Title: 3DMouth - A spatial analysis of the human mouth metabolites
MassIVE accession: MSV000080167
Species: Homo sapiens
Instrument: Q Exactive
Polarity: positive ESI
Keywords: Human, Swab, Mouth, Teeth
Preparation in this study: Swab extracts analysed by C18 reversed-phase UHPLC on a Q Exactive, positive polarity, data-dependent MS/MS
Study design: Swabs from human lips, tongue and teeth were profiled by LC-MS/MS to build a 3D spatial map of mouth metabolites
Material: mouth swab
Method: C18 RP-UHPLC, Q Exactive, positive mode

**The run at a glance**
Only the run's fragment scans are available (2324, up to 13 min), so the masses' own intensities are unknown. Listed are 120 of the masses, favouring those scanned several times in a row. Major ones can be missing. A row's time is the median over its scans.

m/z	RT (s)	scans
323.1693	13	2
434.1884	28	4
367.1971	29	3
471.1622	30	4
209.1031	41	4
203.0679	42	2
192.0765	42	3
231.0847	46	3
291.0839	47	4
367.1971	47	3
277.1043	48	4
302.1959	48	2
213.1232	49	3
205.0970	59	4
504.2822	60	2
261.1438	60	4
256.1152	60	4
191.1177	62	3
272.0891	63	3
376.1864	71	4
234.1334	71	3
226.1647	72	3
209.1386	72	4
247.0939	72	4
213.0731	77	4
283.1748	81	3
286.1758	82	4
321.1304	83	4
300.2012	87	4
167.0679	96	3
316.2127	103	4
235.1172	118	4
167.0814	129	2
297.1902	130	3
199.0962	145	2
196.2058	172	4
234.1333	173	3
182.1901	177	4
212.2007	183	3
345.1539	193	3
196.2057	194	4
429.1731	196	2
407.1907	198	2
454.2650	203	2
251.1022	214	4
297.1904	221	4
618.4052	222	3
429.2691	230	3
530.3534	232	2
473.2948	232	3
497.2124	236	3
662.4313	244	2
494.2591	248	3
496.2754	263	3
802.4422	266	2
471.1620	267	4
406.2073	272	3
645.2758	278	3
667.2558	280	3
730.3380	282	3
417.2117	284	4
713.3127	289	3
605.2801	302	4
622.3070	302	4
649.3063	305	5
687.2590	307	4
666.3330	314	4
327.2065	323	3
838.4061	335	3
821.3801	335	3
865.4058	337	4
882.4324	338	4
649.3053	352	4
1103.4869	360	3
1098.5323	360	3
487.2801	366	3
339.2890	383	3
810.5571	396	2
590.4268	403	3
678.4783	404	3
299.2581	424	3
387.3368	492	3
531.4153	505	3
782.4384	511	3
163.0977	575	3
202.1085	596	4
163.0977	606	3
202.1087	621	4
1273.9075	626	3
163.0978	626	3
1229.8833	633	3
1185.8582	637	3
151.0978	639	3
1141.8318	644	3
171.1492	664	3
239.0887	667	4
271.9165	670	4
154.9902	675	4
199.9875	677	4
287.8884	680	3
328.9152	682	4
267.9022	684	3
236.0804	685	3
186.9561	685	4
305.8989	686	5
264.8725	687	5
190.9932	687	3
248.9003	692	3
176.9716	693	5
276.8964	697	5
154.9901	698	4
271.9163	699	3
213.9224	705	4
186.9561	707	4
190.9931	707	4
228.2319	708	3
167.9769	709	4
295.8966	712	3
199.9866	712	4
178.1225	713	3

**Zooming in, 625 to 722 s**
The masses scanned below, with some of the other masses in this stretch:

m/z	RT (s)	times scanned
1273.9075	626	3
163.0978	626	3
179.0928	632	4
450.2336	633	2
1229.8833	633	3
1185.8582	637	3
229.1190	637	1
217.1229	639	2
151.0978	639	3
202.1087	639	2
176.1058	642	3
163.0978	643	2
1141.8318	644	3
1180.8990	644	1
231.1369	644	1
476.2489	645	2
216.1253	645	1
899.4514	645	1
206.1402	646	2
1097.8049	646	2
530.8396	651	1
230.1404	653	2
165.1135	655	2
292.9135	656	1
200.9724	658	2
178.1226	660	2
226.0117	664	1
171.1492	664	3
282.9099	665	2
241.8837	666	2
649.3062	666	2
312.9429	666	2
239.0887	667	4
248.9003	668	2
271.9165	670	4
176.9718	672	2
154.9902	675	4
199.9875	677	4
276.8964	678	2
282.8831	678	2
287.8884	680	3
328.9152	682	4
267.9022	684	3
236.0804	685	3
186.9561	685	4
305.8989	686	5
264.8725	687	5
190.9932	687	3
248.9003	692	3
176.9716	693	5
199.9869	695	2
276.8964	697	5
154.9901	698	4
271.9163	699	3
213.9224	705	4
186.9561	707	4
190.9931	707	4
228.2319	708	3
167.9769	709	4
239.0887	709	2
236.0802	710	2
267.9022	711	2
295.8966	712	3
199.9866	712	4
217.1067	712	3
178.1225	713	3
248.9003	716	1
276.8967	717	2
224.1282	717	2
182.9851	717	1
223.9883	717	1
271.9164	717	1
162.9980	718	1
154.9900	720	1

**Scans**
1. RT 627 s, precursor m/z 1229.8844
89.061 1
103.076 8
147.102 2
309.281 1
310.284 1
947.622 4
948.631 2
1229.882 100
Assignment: Low-mass fragments fit 103.076 C5H11O2+, 89.061 C4H9O2+. No formula scored well. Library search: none.

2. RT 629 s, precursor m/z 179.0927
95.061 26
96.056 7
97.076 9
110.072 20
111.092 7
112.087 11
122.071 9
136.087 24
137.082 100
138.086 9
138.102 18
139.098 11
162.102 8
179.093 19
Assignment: Likely formula C8H10N4O ([M+H]+, ion C8H11N4O+).
Fragment ions: 179.093: C8H11N4O+ precursor; 137.082: C6H9N4+ (loss of C2H2O); 136.087: C7H10N3+ (loss of HNCO); 122.071: C6H8N3+ (loss of C2H3NO); 112.087: C5H10N3+ (loss of C3HNO); 111.092: C6H11N2+ (loss of C2N2O); 110.072: C5H8N3+ (loss of C3H3NO); 97.076: C5H9N2+ (loss of C3H2N2O); 96.056: C4H6N3+ (loss of C4H5NO); 95.061: C5H7N2+ (loss of C3H4N2O)

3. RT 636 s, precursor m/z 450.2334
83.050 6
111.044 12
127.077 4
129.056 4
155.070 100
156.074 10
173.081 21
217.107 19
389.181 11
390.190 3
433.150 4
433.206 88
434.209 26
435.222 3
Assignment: [M+NH4]+ of C20H32O10, probably 1,4,7,14,17,20-hexaoxacyclohexacosane-8,13,21,26-tetrone, O=C1CCCCC(=O)OCCOCCOC(=O)CCCCC(=O)OCCOCCO1.
Fragment ions: 433.206: C20H33O10+ (loss of NH3); 389.181: C18H29O9+ (loss of C2H7NO); 217.107: C10H17O5+; 173.081: C8H13O4+; 111.044: C6H7O2+; 83.050: C5H7O+
Candidates for C20H32O10 [M+NH4]+, with the chance of each: 0.74 1,4,7,14,17,20-hexaoxacyclohexacosane-8,13,21,26-tetrone, O=C1CCCCC(=O)OCCOCCOC(=O)CCCCC(=O)OCCOCCO1; 0.26 other

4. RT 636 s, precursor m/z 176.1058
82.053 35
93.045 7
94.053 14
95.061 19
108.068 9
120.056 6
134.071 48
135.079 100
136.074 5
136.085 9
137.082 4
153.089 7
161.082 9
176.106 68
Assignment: Low-mass fragments fit 134.071 C7H8N3+, 120.056 C6H6N3+. No formula scored well. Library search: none.

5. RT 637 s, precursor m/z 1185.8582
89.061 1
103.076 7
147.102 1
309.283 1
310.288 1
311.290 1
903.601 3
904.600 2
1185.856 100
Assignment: Low-mass fragments fit 147.102 C7H15O3+, 103.076 C5H11O2+. No formula scored well. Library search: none.

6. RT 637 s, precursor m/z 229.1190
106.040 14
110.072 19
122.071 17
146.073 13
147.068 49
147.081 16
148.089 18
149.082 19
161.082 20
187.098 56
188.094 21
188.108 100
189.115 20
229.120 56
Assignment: Tentative composition C11H13N6+. This spectrum alone may not be enough to confirm it.

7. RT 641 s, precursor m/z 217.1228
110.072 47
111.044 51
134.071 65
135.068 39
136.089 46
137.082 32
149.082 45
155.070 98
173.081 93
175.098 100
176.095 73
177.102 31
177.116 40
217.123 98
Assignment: Low-mass fragments fit 111.044 C6H7O2+, 110.072 C5H8N3+. Often a marker: 110.072 (histidine immonium); isomers are possible. No formula scored well. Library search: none.

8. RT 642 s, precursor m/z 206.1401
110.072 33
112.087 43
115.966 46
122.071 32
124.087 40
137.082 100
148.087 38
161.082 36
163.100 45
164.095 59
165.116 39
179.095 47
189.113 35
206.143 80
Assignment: Precursor loses NH3 to 189.113, C2H7N to 161.082. Low-mass fragments fit 148.087 C8H10N3+, 124.087 C6H10N3+, 122.071 C6H8N3+, 112.087 C5H10N3+, 110.072 C5H8N3+. Often a marker: 110.072 (histidine immonium); isomers are possible. No formula scored well. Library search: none.

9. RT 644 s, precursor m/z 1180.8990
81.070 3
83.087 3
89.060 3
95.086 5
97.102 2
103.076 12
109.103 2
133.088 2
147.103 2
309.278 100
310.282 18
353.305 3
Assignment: Tentative composition C64H126NO17+.
Fragment ions: 309.278: C20H37O2+; 103.076: C5H11O2+; 95.086: C7H11+
Candidates for C64H122O17 [M+NH4]+, with the chance of each: 0.17 CCCCCCCCC=CCCCCCCCC(=O)OCCOCCOCCOCCOCCOCCOCCOCCOCCOCCOCCOCCOCCOCCOC(=O)CCCCCCCC=CCCCCCCCC (in silico); 0.83 other

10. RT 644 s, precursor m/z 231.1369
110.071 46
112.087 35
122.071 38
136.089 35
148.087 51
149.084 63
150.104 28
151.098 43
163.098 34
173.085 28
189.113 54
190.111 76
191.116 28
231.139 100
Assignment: Low-mass fragments fit 151.098 C7H11N4+, 148.087 C8H10N3+, 122.071 C6H8N3+, 112.087 C5H10N3+, 110.071 C5H8N3+. Often a marker: 110.071 (histidine immonium); isomers are possible. No formula scored well. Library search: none.

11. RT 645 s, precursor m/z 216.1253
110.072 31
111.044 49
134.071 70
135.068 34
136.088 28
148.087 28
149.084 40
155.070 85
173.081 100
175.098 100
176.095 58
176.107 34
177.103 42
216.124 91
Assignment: Tentative composition C11H14N5+. Another ion of the same compound would help confirm this.

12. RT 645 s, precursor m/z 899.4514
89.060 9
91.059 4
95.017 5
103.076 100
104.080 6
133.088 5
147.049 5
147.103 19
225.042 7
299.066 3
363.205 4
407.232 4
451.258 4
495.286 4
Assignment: Low-mass fragments fit 103.076 C5H11O2+, 89.060 C4H9O2+. No formula scored well. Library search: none.

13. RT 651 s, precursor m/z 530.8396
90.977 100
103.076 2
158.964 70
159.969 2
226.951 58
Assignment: Reads as salt cluster ion (C5H9O12Cl2Na7K+).

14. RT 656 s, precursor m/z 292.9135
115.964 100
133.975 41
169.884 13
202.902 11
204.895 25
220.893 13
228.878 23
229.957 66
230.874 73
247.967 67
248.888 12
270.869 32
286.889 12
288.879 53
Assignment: Likely inorganic or metal-containing ion.

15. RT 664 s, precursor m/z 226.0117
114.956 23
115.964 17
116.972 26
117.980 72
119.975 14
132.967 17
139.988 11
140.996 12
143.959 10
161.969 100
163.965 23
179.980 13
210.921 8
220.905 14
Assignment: Likely inorganic or metal-containing ion.

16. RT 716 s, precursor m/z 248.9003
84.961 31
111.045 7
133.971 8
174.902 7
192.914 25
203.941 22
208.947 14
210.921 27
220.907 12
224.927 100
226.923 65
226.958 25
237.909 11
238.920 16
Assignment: Likely inorganic or metal-containing ion.

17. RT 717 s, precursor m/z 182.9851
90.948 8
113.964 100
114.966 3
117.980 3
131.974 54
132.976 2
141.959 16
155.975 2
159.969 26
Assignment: Likely inorganic or metal-containing ion.

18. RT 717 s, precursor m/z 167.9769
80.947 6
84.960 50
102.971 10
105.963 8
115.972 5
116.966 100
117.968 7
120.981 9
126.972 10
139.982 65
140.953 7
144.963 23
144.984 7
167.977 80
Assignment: Likely inorganic or metal-containing ion.

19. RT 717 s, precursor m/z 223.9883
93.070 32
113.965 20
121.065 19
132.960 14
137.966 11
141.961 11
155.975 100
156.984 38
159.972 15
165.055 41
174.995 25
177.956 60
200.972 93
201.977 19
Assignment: Likely inorganic or metal-containing ion.

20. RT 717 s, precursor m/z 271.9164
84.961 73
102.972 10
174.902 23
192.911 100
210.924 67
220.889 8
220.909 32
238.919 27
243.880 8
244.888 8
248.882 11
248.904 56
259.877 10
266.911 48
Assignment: Likely inorganic or metal-containing ion.

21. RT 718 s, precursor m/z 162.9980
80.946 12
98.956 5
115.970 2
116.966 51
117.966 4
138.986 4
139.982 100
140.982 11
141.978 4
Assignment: Likely inorganic or metal-containing ion.

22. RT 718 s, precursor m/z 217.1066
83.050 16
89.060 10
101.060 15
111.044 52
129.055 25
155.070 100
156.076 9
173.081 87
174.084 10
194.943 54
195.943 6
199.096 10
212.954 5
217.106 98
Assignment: [M+H]+ of C10H16O5; best candidate, uncertain: Lactone G (AA-DEG), O=C1CCCCC(=O)OCCOCCO1.
Fragment ions: 217.106: C10H17O5+ precursor; 199.096: C10H15O4+ (loss of H2O); 173.081: C8H13O4+ (loss of C2H4O); 129.055: C6H9O3+ (loss of C4H8O2); 111.044: C6H7O2+; 101.060: C5H9O2+; 89.060: C4H9O2+; 83.050: C5H7O+
Candidates for C10H16O5 [M+H]+, with the chance of each: 0.62 Lactone G (AA-DEG), O=C1CCCCC(=O)OCCOCCO1; 0.38 other

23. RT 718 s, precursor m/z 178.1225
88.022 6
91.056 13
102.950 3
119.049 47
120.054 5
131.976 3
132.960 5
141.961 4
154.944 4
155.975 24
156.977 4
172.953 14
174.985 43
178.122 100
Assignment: Tentative composition C11H16NO+.

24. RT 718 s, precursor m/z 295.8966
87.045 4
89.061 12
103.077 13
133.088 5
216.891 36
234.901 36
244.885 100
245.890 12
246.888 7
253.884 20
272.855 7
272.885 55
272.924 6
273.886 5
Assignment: Likely inorganic or metal-containing ion.

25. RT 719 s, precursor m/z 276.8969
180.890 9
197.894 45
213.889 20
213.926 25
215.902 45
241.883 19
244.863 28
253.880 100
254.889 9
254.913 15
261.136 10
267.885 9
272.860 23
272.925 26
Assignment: Likely inorganic or metal-containing ion.

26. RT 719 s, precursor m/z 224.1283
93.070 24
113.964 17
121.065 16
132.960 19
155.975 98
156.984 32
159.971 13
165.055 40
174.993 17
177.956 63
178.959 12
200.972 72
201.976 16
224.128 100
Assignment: Tentative composition C12H18NO3+. This spectrum alone may not be enough to confirm it. Some main peaks are unassigned, so the spectrum may be mixed.

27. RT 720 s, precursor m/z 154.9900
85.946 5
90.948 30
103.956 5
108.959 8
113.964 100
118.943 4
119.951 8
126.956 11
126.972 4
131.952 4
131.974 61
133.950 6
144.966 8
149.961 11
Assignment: Likely inorganic or metal-containing ion.

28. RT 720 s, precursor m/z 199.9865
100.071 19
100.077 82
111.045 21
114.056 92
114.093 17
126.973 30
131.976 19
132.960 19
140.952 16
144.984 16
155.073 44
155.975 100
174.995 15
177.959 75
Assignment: Likely inorganic or metal-containing ion. A better scan would help confirm this.

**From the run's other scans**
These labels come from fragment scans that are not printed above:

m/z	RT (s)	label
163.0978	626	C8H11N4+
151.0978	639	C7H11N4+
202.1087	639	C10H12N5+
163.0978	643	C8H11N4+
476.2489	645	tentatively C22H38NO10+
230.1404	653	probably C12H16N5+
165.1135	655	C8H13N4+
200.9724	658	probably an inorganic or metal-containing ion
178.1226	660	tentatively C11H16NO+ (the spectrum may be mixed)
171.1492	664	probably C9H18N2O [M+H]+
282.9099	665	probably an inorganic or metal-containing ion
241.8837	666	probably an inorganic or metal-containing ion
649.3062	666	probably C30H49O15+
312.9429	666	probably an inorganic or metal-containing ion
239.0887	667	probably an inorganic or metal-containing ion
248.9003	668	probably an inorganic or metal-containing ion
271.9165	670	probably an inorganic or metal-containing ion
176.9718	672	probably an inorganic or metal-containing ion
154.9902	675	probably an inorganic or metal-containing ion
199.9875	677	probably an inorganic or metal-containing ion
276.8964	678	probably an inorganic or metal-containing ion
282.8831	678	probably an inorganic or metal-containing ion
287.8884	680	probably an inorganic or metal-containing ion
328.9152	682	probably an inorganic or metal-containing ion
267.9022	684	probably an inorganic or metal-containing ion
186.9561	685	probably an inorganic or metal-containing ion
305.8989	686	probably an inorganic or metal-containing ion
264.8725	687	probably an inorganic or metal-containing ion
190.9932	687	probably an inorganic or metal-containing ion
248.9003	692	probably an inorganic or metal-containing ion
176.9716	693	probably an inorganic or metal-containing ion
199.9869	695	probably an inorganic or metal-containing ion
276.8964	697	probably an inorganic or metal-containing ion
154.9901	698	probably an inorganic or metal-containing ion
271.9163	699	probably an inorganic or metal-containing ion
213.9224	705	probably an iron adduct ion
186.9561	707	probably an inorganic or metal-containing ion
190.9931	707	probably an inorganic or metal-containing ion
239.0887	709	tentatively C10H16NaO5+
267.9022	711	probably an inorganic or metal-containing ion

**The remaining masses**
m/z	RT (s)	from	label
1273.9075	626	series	probably an ethoxylated polymer, one of a series 44.026 Da apart in neutral mass
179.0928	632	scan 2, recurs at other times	probably C8H10N4O [M+H]+ (perhaps background, or a peak's tail)
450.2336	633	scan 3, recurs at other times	likely 1,4,7,14,17,20-hexaoxacyclohexacosane-8,13,21,26-tetrone, C20H32O10 [M+NH4]+, usually a lab contaminant (perhaps background, or a peak's tail)
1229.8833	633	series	probably an ethoxylated polymer, one of a series 44.026 Da apart in neutral mass
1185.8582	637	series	probably an ethoxylated polymer, one of a series 44.026 Da apart in neutral mass
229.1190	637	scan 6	tentatively C11H13N6+
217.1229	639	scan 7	not assigned
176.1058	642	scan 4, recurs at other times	not assigned (perhaps background, or a peak's tail)
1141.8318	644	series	probably an ethoxylated polymer, one of a series 44.026 Da apart in neutral mass
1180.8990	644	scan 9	tentatively C64H126NO17+
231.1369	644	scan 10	not assigned
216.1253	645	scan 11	tentatively C11H14N5+
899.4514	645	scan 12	not assigned
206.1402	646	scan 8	not assigned
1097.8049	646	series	probably an ethoxylated polymer, one of a series 44.026 Da apart in neutral mass
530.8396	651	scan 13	probably a salt cluster ion
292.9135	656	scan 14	probably an inorganic or metal-containing ion
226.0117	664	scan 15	probably an inorganic or metal-containing ion
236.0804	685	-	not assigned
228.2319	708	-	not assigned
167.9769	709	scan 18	probably an inorganic or metal-containing ion
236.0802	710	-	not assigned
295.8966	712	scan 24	probably an inorganic or metal-containing ion
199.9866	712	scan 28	probably an inorganic or metal-containing ion
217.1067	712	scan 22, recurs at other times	tentatively Lactone G (AA-DEG), C10H16O5 [M+H]+, usually a lab contaminant (perhaps background, or a peak's tail)
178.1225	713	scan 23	tentatively C11H16NO+
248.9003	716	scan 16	probably an inorganic or metal-containing ion
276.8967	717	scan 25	probably an inorganic or metal-containing ion
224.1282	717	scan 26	tentatively C12H18NO3+ (the spectrum may be mixed)
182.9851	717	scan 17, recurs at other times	probably an inorganic or metal-containing ion (perhaps background, or a peak's tail)
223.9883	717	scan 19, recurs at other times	probably an inorganic or metal-containing ion (perhaps background, or a peak's tail)
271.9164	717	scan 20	probably an inorganic or metal-containing ion
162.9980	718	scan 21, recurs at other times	probably an inorganic or metal-containing ion (perhaps background, or a peak's tail)
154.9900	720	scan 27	probably an inorganic or metal-containing ion